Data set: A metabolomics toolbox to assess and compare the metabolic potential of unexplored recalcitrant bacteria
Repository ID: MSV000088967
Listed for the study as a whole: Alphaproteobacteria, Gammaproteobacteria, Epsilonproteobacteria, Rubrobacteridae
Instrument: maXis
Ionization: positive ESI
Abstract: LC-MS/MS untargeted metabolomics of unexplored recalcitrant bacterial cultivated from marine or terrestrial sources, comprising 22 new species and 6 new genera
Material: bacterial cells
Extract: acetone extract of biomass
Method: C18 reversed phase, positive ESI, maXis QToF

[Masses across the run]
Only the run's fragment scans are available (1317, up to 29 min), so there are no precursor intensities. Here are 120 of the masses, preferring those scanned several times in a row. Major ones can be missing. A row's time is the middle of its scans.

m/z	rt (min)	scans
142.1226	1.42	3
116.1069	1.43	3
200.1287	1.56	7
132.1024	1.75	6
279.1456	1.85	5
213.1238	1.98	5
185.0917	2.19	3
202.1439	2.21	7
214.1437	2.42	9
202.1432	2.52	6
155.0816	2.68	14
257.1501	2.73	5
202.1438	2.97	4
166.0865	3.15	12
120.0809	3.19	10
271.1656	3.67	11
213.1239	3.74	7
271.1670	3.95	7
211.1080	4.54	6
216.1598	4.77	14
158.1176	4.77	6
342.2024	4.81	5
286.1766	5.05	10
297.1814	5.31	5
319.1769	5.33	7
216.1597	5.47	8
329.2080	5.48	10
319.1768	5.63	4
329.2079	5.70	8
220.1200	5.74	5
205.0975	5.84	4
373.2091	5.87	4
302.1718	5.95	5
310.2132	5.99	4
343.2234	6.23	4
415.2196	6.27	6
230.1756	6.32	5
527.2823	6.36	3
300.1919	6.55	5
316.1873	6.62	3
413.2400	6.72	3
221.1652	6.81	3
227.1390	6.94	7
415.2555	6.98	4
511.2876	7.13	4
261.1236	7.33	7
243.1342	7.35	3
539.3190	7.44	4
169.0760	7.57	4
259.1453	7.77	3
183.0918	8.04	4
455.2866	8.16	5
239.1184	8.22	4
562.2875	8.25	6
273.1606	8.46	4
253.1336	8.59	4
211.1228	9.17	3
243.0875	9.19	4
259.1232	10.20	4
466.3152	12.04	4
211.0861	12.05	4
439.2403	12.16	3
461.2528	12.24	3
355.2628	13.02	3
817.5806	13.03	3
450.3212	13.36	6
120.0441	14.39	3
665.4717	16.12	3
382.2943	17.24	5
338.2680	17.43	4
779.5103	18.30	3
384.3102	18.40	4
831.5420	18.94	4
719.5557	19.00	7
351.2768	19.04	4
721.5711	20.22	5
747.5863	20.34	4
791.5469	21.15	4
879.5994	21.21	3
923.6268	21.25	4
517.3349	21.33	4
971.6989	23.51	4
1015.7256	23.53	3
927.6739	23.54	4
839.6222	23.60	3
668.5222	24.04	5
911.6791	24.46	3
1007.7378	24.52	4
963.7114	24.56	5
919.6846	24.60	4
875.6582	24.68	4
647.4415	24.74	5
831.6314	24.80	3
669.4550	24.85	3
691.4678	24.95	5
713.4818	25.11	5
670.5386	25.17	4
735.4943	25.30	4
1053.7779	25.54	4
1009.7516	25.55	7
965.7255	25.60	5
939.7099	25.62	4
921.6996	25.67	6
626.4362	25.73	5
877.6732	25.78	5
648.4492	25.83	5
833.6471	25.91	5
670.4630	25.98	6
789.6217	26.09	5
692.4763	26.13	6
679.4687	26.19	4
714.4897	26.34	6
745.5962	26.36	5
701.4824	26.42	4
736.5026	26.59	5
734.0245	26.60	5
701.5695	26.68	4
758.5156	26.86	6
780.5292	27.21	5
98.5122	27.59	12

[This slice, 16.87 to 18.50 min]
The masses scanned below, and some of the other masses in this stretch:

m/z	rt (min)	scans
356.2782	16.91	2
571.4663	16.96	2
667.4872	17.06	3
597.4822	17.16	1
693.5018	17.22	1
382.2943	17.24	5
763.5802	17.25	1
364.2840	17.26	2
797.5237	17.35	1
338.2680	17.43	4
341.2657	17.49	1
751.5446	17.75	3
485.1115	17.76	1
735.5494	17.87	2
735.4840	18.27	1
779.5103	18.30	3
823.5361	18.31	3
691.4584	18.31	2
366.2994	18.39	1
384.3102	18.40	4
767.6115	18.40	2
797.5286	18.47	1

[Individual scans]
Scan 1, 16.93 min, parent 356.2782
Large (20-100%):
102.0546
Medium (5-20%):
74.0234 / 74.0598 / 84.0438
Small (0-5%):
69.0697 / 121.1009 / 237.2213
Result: Likely formula C20H37NO4 ([M+H]+, ion C20H38NO4+). Estimated probability 0.98. Class: Carboxylic acids and derivatives.
Ranked candidates for C20H37NO4 [M+H]+:
  3-hydroxy-N-(2-oxooxolan-3-yl)hexadecanamide, CCCCCCCCCCCCCC(O)CC(=O)NC1CCOC1=O (in silico): 16%
  none of these: 84%
Peak formulas, by exact mass:
  237.2213 = C16H29O+
  121.1009 = C9H13+
  102.0546 = C4H8NO2+
  84.0438 = C4H6NO+
  74.0598 = C3H8NO+
  74.0234 = C2H4NO2+
  69.0697 = C5H9+

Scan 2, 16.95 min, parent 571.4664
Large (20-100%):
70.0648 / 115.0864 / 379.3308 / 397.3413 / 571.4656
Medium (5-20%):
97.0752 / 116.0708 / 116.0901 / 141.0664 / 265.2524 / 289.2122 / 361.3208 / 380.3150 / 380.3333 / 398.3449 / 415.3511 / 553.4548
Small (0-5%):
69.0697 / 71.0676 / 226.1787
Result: Likely formula C32H62N2O6 ([M+H]+, ion C32H63N2O6+). Estimated probability 0.95. Class: Carboxylic acids and derivatives.
Peak formulas, by exact mass:
  571.4656 = C32H63N2O6+ precursor
  553.4548 = C32H61N2O5+ loss of H2O
  415.3511 = C23H47N2O4+
  397.3413 = C23H45N2O3+
  380.3150 = C23H42NO3+
  379.3308 = C23H43N2O2+
  289.2122 = C14H29N2O4+
  265.2524 = C18H33O+
  226.1787 = C13H24NO2+
  141.0664 = C6H9N2O2+
  116.0708 = C5H10NO2+
  115.0864 = C5H11N2O+
  97.0752 = C5H9N2+
  70.0648 = C4H8N+
  69.0697 = C5H9+

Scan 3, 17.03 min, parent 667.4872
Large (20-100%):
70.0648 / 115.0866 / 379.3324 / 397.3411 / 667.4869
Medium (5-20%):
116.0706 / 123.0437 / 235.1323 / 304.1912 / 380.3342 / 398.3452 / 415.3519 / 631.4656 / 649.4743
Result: Mass differences fit H2O to 649.4743. By mass alone: 116.0706 C5H10NO2+, 115.0866 C5H11N2O+, 70.0648 C4H8N+. Often a marker: 70.0648 (proline immonium); isomers are possible.

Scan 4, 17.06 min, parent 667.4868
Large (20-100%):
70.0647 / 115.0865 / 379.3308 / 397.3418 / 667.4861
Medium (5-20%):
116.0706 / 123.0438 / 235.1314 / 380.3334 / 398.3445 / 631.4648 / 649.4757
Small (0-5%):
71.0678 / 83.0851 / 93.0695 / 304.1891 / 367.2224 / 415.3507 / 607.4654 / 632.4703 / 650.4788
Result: Mass differences fit H2O to 649.4757. By mass alone: 116.0706 C5H10NO2+, 115.0865 C5H11N2O+, 70.0647 C4H8N+. Often a marker: 70.0647 (proline immonium); isomers are possible. Tentative formulas, best first: C44H63N2O3+ 0.19.

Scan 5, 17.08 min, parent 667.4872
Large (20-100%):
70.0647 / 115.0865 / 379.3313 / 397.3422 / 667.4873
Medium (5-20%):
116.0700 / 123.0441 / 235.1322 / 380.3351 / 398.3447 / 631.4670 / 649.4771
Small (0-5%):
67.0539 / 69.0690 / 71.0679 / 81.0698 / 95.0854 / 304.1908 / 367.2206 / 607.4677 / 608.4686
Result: Mass differences fit H2O to 649.4771. By mass alone: 116.0700 C5H10NO2+, 115.0865 C5H11N2O+, 70.0647 C4H8N+. Often a marker: 70.0647 (proline immonium); isomers are possible. Tentative formulas, best first: C37H67N2O8+ 0.38.

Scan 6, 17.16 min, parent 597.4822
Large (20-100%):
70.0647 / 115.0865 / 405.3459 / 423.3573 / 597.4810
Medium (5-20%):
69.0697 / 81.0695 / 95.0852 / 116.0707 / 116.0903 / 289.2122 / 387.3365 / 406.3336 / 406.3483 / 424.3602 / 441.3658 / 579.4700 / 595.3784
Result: Likely formula C34H64N2O6 ([M+H]+, ion C34H65N2O6+). Estimated probability 0.94. Class: Carboxylic acids and derivatives.
Peak formulas, by exact mass:
  597.4810 = C34H65N2O6+ precursor
  579.4700 = C34H63N2O5+ loss of H2O
  441.3658 = C25H49N2O4+
  423.3573 = C25H47N2O3+
  406.3336 = C25H44NO3+
  405.3459 = C25H45N2O2+
  289.2122 = C14H29N2O4+
  116.0707 = C5H10NO2+
  115.0865 = C5H11N2O+
  95.0852 = C7H11+
  81.0695 = C6H9+
  70.0647 = C4H8N+
  69.0697 = C5H9+

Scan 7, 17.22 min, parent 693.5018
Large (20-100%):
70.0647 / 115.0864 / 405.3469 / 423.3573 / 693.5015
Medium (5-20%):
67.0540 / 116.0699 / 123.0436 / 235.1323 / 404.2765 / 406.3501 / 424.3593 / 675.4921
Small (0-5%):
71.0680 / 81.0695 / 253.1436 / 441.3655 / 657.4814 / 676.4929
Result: Tentative composition C35H65N8O6+. Estimated probability 0.53.
Peak formulas, by exact mass:
  693.5015 = C35H65N8O6+ precursor
  675.4921 = C35H63N8O5+ loss of H2O
  657.4814 = C35H61N8O4+ loss of 2 H2O
  235.1323 = C14H19O3+
  123.0436 = C7H7O2+
  116.0699 = C5H10NO2+
  115.0864 = C5H11N2O+
  81.0695 = C6H9+
  70.0647 = C4H8N+
  67.0540 = C5H7+

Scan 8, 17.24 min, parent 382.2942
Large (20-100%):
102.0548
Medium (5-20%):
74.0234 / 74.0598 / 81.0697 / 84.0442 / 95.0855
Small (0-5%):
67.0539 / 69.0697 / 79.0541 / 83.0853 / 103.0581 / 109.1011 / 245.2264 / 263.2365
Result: Composition C22H40NO4+; not identified further. Estimated probability 1.00. Class: Carboxylic acids and derivatives.
Peak formulas, by exact mass:
  102.0548 = C4H8NO2+
  95.0855 = C7H11+
  84.0442 = C4H6NO+
  81.0697 = C6H9+
  74.0598 = C3H8NO+
  74.0234 = C2H4NO2+
  67.0539 = C5H7+

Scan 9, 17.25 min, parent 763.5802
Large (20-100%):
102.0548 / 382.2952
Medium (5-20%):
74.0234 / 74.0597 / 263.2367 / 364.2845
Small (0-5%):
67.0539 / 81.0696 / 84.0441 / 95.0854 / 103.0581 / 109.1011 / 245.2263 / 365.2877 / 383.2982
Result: A weak lead: FA 18:1;O amide of homoserine lactone, C22H39NO4, [2M+H]+. Another ion of the same compound would help confirm this. Estimated probability 0.59.
Peak formulas, by exact mass:
  382.2952 = C22H40NO4+
  364.2845 = C22H38NO3+
  263.2367 = C18H31O+
  102.0548 = C4H8NO2+
  95.0854 = C7H11+
  84.0441 = C4H6NO+
  74.0597 = C3H8NO+
  74.0234 = C2H4NO2+

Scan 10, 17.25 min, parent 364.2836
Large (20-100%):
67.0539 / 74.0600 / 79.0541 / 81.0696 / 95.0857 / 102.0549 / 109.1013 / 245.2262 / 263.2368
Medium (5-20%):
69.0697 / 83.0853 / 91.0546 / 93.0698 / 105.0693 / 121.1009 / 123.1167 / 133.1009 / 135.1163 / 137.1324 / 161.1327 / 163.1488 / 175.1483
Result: Appears at about the same time as scan 9, and together they fit one molecule, C22H39NO4, as [2M+H]+ there and [M+H-H2O]+ here. Without that clue: A weak lead: FA 18:2 amide of homoserine lactone, C22H37NO3, [M+H]+. Estimated probability 0.58.
Peak formulas, by exact mass:
  263.2368 = C18H31O+
  245.2262 = C18H29+
  175.1483 = C13H19+
  163.1488 = C12H19+
  161.1327 = C12H17+
  137.1324 = C10H17+
  135.1163 = C10H15+
  133.1009 = C10H13+
  123.1167 = C9H15+
  121.1009 = C9H13+
  109.1013 = C8H13+
  105.0693 = C8H9+
  102.0549 = C4H8NO2+
  95.0857 = C7H11+
  93.0698 = C7H9+
  91.0546 = C7H7+
  83.0853 = C6H11+
  81.0696 = C6H9+
  79.0541 = C6H7+
  74.0600 = C3H8NO+
  69.0697 = C5H9+
  67.0539 = C5H7+

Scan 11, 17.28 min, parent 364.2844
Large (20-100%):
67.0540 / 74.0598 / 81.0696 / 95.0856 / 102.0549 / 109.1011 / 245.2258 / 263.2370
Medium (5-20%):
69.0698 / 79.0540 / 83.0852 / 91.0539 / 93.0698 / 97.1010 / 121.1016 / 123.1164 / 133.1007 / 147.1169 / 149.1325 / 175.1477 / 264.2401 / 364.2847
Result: Comes out with scan 9, and the two masses fit one molecule, C22H39NO4, as [2M+H]+ there and [M+H-H2O]+ here. Without that clue: A weak lead: FA 18:2 amide of homoserine lactone, C22H37NO3, [M+H]+. Estimated probability 0.58.
Peak formulas, by exact mass:
  364.2847 = C22H38NO3+ precursor
  263.2370 = C18H31O+
  245.2258 = C18H29+
  175.1477 = C13H19+
  149.1325 = C11H17+
  147.1169 = C11H15+
  133.1007 = C10H13+
  123.1164 = C9H15+
  121.1016 = C9H13+
  109.1011 = C8H13+
  102.0549 = C4H8NO2+
  97.1010 = C7H13+
  95.0856 = C7H11+
  93.0698 = C7H9+
  91.0539 = C7H7+
  83.0852 = C6H11+
  81.0696 = C6H9+
  79.0540 = C6H7+
  74.0598 = C3H8NO+
  69.0698 = C5H9+
  67.0540 = C5H7+

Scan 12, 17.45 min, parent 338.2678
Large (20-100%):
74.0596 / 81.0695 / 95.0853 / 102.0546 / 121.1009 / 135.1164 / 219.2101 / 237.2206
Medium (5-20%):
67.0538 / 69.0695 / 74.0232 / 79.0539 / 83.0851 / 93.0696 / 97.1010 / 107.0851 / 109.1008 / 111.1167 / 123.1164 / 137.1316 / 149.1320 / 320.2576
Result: Lipid FA 16:1 amide of homoserine lactone (C20H35NO3, [M+H]+), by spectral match. The chain is known only by its carbons and double bonds. Belongs to N-acyl amide.
Peak formulas, by exact mass:
  320.2576 = C20H34NO2+ loss of H2O
  237.2206 = C16H29O+
  219.2101 = C16H27+
  149.1320 = C11H17+
  137.1316 = C10H17+
  135.1164 = C10H15+
  123.1164 = C9H15+
  121.1009 = C9H13+
  111.1167 = C8H15+
  109.1008 = C8H13+
  107.0851 = C8H11+
  102.0546 = C4H8NO2+
  97.1010 = C7H13+
  95.0853 = C7H11+
  93.0696 = C7H9+
  83.0851 = C6H11+
  81.0695 = C6H9+
  79.0539 = C6H7+
  74.0596 = C3H8NO+
  74.0232 = C2H4NO2+
  69.0695 = C5H9+
  67.0538 = C5H7+

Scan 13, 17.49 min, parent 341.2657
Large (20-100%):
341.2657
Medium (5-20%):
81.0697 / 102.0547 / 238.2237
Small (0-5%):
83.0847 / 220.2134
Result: By mass alone: 102.0547 C4H8NO2+, 83.0847 C6H11+, 81.0697 C6H9+.

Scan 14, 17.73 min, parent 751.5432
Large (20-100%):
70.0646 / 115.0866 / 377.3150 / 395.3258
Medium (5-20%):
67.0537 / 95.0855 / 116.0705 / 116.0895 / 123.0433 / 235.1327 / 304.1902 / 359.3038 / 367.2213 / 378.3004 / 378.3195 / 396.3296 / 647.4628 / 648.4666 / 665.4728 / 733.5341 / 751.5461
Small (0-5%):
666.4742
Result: By mass alone: 116.0705 C5H10NO2+, 115.0866 C5H11N2O+, 95.0855 C7H11+, 70.0646 C4H8N+. Often a marker: 70.0646 (proline immonium); isomers are possible. Tentative formulas, best first: C42H75N2O9+ 0.20.

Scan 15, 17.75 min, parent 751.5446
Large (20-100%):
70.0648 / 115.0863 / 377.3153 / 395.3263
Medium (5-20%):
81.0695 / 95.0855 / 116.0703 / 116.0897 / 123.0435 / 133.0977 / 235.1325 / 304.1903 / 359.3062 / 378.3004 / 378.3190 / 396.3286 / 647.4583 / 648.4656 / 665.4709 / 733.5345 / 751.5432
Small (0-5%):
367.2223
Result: By mass alone: 116.0703 C5H10NO2+, 115.0863 C5H11N2O+, 95.0855 C7H11+, 81.0695 C6H9+, 70.0648 C4H8N+. Often a marker: 70.0648 (proline immonium); isomers are possible. Tentative formulas, best first: C42H75N2O9+ 0.20.

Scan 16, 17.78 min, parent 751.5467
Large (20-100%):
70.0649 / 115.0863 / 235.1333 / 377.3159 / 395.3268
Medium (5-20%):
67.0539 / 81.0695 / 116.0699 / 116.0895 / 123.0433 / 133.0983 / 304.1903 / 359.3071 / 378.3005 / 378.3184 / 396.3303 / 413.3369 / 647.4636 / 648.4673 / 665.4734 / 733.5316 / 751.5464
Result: By mass alone: 116.0699 C5H10NO2+, 115.0863 C5H11N2O+, 81.0695 C6H9+, 70.0649 C4H8N+, 67.0539 C5H7+. Often a marker: 70.0649 (proline immonium); isomers are possible. Tentative formulas, best first: C42H75N2O9+ 0.08.

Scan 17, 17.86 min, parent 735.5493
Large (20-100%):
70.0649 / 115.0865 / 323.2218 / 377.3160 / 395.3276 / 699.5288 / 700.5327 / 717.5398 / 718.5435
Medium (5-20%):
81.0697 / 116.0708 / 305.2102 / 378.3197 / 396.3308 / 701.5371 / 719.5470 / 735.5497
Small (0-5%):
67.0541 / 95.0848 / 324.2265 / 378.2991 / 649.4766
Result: Mass differences fit H2O to 717.5398, 2 H2O to 699.5288. By mass alone: 116.0708 C5H10NO2+, 115.0865 C5H11N2O+, 81.0697 C6H9+, 70.0649 C4H8N+. Often a marker: 70.0649 (proline immonium); isomers are possible.

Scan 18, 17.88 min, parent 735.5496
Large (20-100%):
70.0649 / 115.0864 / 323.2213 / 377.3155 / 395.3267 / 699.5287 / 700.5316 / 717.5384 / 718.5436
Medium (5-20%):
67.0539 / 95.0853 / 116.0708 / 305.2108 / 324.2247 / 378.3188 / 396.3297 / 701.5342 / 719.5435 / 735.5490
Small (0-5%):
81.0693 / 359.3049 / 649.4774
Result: Mass differences fit H2O to 717.5384, 2 H2O to 699.5287. By mass alone: 116.0708 C5H10NO2+, 115.0864 C5H11N2O+, 95.0853 C7H11+, 70.0649 C4H8N+, 67.0539 C5H7+. Often a marker: 70.0649 (proline immonium); isomers are possible.

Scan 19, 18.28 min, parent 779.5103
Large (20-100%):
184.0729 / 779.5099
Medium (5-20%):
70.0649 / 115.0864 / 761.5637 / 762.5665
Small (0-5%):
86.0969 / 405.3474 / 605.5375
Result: By mass alone: 115.0864 C5H11N2O+, 86.0969 C5H12N+, 70.0649 C4H8N+. Often a marker: 70.0649 (proline immonium); isomers are possible.

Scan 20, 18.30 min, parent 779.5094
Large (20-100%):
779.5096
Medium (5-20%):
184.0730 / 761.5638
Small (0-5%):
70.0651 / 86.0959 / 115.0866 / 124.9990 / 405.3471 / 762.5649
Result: By mass alone: 115.0866 C5H11N2O+, 86.0959 C5H12N+, 70.0651 C4H8N+. Often a marker: 70.0651 (proline immonium); isomers are possible.

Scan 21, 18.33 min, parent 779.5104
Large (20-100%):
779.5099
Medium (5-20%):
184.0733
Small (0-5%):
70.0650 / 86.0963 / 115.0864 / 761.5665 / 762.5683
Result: By mass alone: 115.0864 C5H11N2O+, 86.0963 C5H12N+, 70.0650 C4H8N+. Often a marker: 70.0650 (proline immonium); isomers are possible.

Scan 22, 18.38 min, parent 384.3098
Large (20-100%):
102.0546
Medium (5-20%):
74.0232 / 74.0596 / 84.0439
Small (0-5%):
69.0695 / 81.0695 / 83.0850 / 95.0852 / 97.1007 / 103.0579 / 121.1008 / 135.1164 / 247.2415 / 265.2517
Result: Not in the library, but it fragments like 3-hydroxy-C12 homoserine lactone (CCCCCCCCCC(O)CC(=O)NC1CCOC1=O) offset by +84.0939 = +C6H12. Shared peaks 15, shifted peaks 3. So [M+H]+ of C22H41NO4. Likely change: C6H12 more (longer chain).
Peak formulas, by exact mass:
  265.2517 = C18H33O+
  247.2415 = C18H31+
  135.1164 = C10H15+
  121.1008 = C9H13+
  102.0546 = C4H8NO2+
  97.1007 = C7H13+
  95.0852 = C7H11+
  84.0439 = C4H6NO+
  83.0850 = C6H11+
  81.0695 = C6H9+
  74.0596 = C3H8NO+
  74.0232 = C2H4NO2+
  69.0695 = C5H9+

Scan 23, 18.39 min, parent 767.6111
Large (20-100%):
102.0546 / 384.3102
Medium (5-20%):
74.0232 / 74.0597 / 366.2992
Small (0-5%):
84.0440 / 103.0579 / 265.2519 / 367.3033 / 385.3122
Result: Comes out with scan 22, and together they fit one molecule, C22H41NO4, as [M+H]+ there and [2M+H]+ here. Going by this scan only: By mass alone: 102.0546 C4H8NO2+, 74.0597 C3H8NO+, 74.0232 C2H4NO2+.

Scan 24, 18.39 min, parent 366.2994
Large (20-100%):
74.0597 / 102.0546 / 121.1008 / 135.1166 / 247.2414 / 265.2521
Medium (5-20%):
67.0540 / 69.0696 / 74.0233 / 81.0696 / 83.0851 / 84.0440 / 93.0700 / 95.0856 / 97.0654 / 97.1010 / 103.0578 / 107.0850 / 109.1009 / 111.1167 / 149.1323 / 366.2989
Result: Elutes with scan 22, and the two masses fit one molecule, C22H41NO4, as [M+H]+ there and [M+H-H2O]+ here. The ion is then C22H40NO3+.
Peak formulas, by exact mass:
  366.2989 = C22H40NO3+ precursor
  265.2521 = C18H33O+
  247.2414 = C18H31+
  149.1323 = C11H17+
  135.1166 = C10H15+
  121.1008 = C9H13+
  111.1167 = C8H15+
  109.1009 = C8H13+
  107.0850 = C8H11+
  102.0546 = C4H8NO2+
  97.1010 = C7H13+
  97.0654 = C6H9O+
  95.0856 = C7H11+
  93.0700 = C7H9+
  84.0440 = C4H6NO+
  83.0851 = C6H11+
  81.0696 = C6H9+
  74.0597 = C3H8NO+
  74.0233 = C2H4NO2+
  69.0696 = C5H9+
  67.0540 = C5H7+

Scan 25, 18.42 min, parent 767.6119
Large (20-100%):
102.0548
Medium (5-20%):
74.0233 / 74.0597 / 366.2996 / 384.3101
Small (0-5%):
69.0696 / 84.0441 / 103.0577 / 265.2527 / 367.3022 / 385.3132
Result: Appears at about the same time as scan 22, and together they fit one molecule, C22H41NO4, as [M+H]+ there and [2M+H]+ here. The ion is then C44H83N2O8+.
Peak formulas, by exact mass:
  384.3101 = C22H42NO4+
  366.2996 = C22H40NO3+
  265.2527 = C18H33O+
  102.0548 = C4H8NO2+
  84.0441 = C4H6NO+
  74.0597 = C3H8NO+
  74.0233 = C2H4NO2+

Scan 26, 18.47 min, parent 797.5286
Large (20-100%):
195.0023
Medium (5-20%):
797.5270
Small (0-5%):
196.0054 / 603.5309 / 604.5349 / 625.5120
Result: Likely formula C42H79O10P ([M+Na]+, ion C42H79NaO10P+). Estimated probability 0.93. Class: Glycerophospholipids.
Peak formulas, by exact mass:
  797.5270 = C42H79NaO10P+ precursor
  195.0023 = C3H9NaO6P+

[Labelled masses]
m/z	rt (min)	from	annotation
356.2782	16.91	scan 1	probably C20H37NO4 [M+H]+
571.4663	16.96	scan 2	probably C32H62N2O6 [M+H]+
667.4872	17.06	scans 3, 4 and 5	unassigned
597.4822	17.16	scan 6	probably C34H64N2O6 [M+H]+
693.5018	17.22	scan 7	tentatively C35H65N8O6+
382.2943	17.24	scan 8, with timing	probably [M+H]+ of the molecule that gives 763.5802 (tentatively FA 18:1;O amide of homoserine lactone)
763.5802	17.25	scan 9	tentatively FA 18:1;O amide of homoserine lactone, C22H39NO4 [2M+H]+
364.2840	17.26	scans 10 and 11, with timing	tentatively FA 18:2 amide of homoserine lactone, C22H37NO3 [M+H]+, though it may just be [M+H-H2O]+ of the molecule that gives 763.5802 (tentatively FA 18:1;O amide of homoserine lactone)
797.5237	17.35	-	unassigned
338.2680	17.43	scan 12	putatively FA 16:1 amide of homoserine lactone, C20H35NO3 [M+H]+
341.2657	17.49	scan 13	unassigned
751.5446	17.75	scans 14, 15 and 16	unassigned
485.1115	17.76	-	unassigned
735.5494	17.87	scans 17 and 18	unassigned
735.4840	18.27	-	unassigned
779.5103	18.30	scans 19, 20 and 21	unassigned
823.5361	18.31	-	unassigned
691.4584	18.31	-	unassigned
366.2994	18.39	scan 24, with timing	probably [M+H-H2O]+ of the molecule that gives 384.3102 (C22H41NO4)
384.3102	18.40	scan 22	probably C22H41NO4 [M+H]+
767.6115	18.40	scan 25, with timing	probably [2M+H]+ of the molecule that gives 384.3102 (C22H41NO4)
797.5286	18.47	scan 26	probably C42H79O10P [M+Na]+

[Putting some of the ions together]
- At 17.25 min, 2 masses probably come from one molecule, tentatively FA 18:1;O amide of homoserine lactone (C22H39NO4): 763.5802 [2M+H]+ and 382.2943 [M+H]+.
- At 18.40 min, 3 masses probably come from one molecule, C22H41NO4: 384.3102 [M+H]+, 366.2994 [M+H-H2O]+ and 767.6115 [2M+H]+.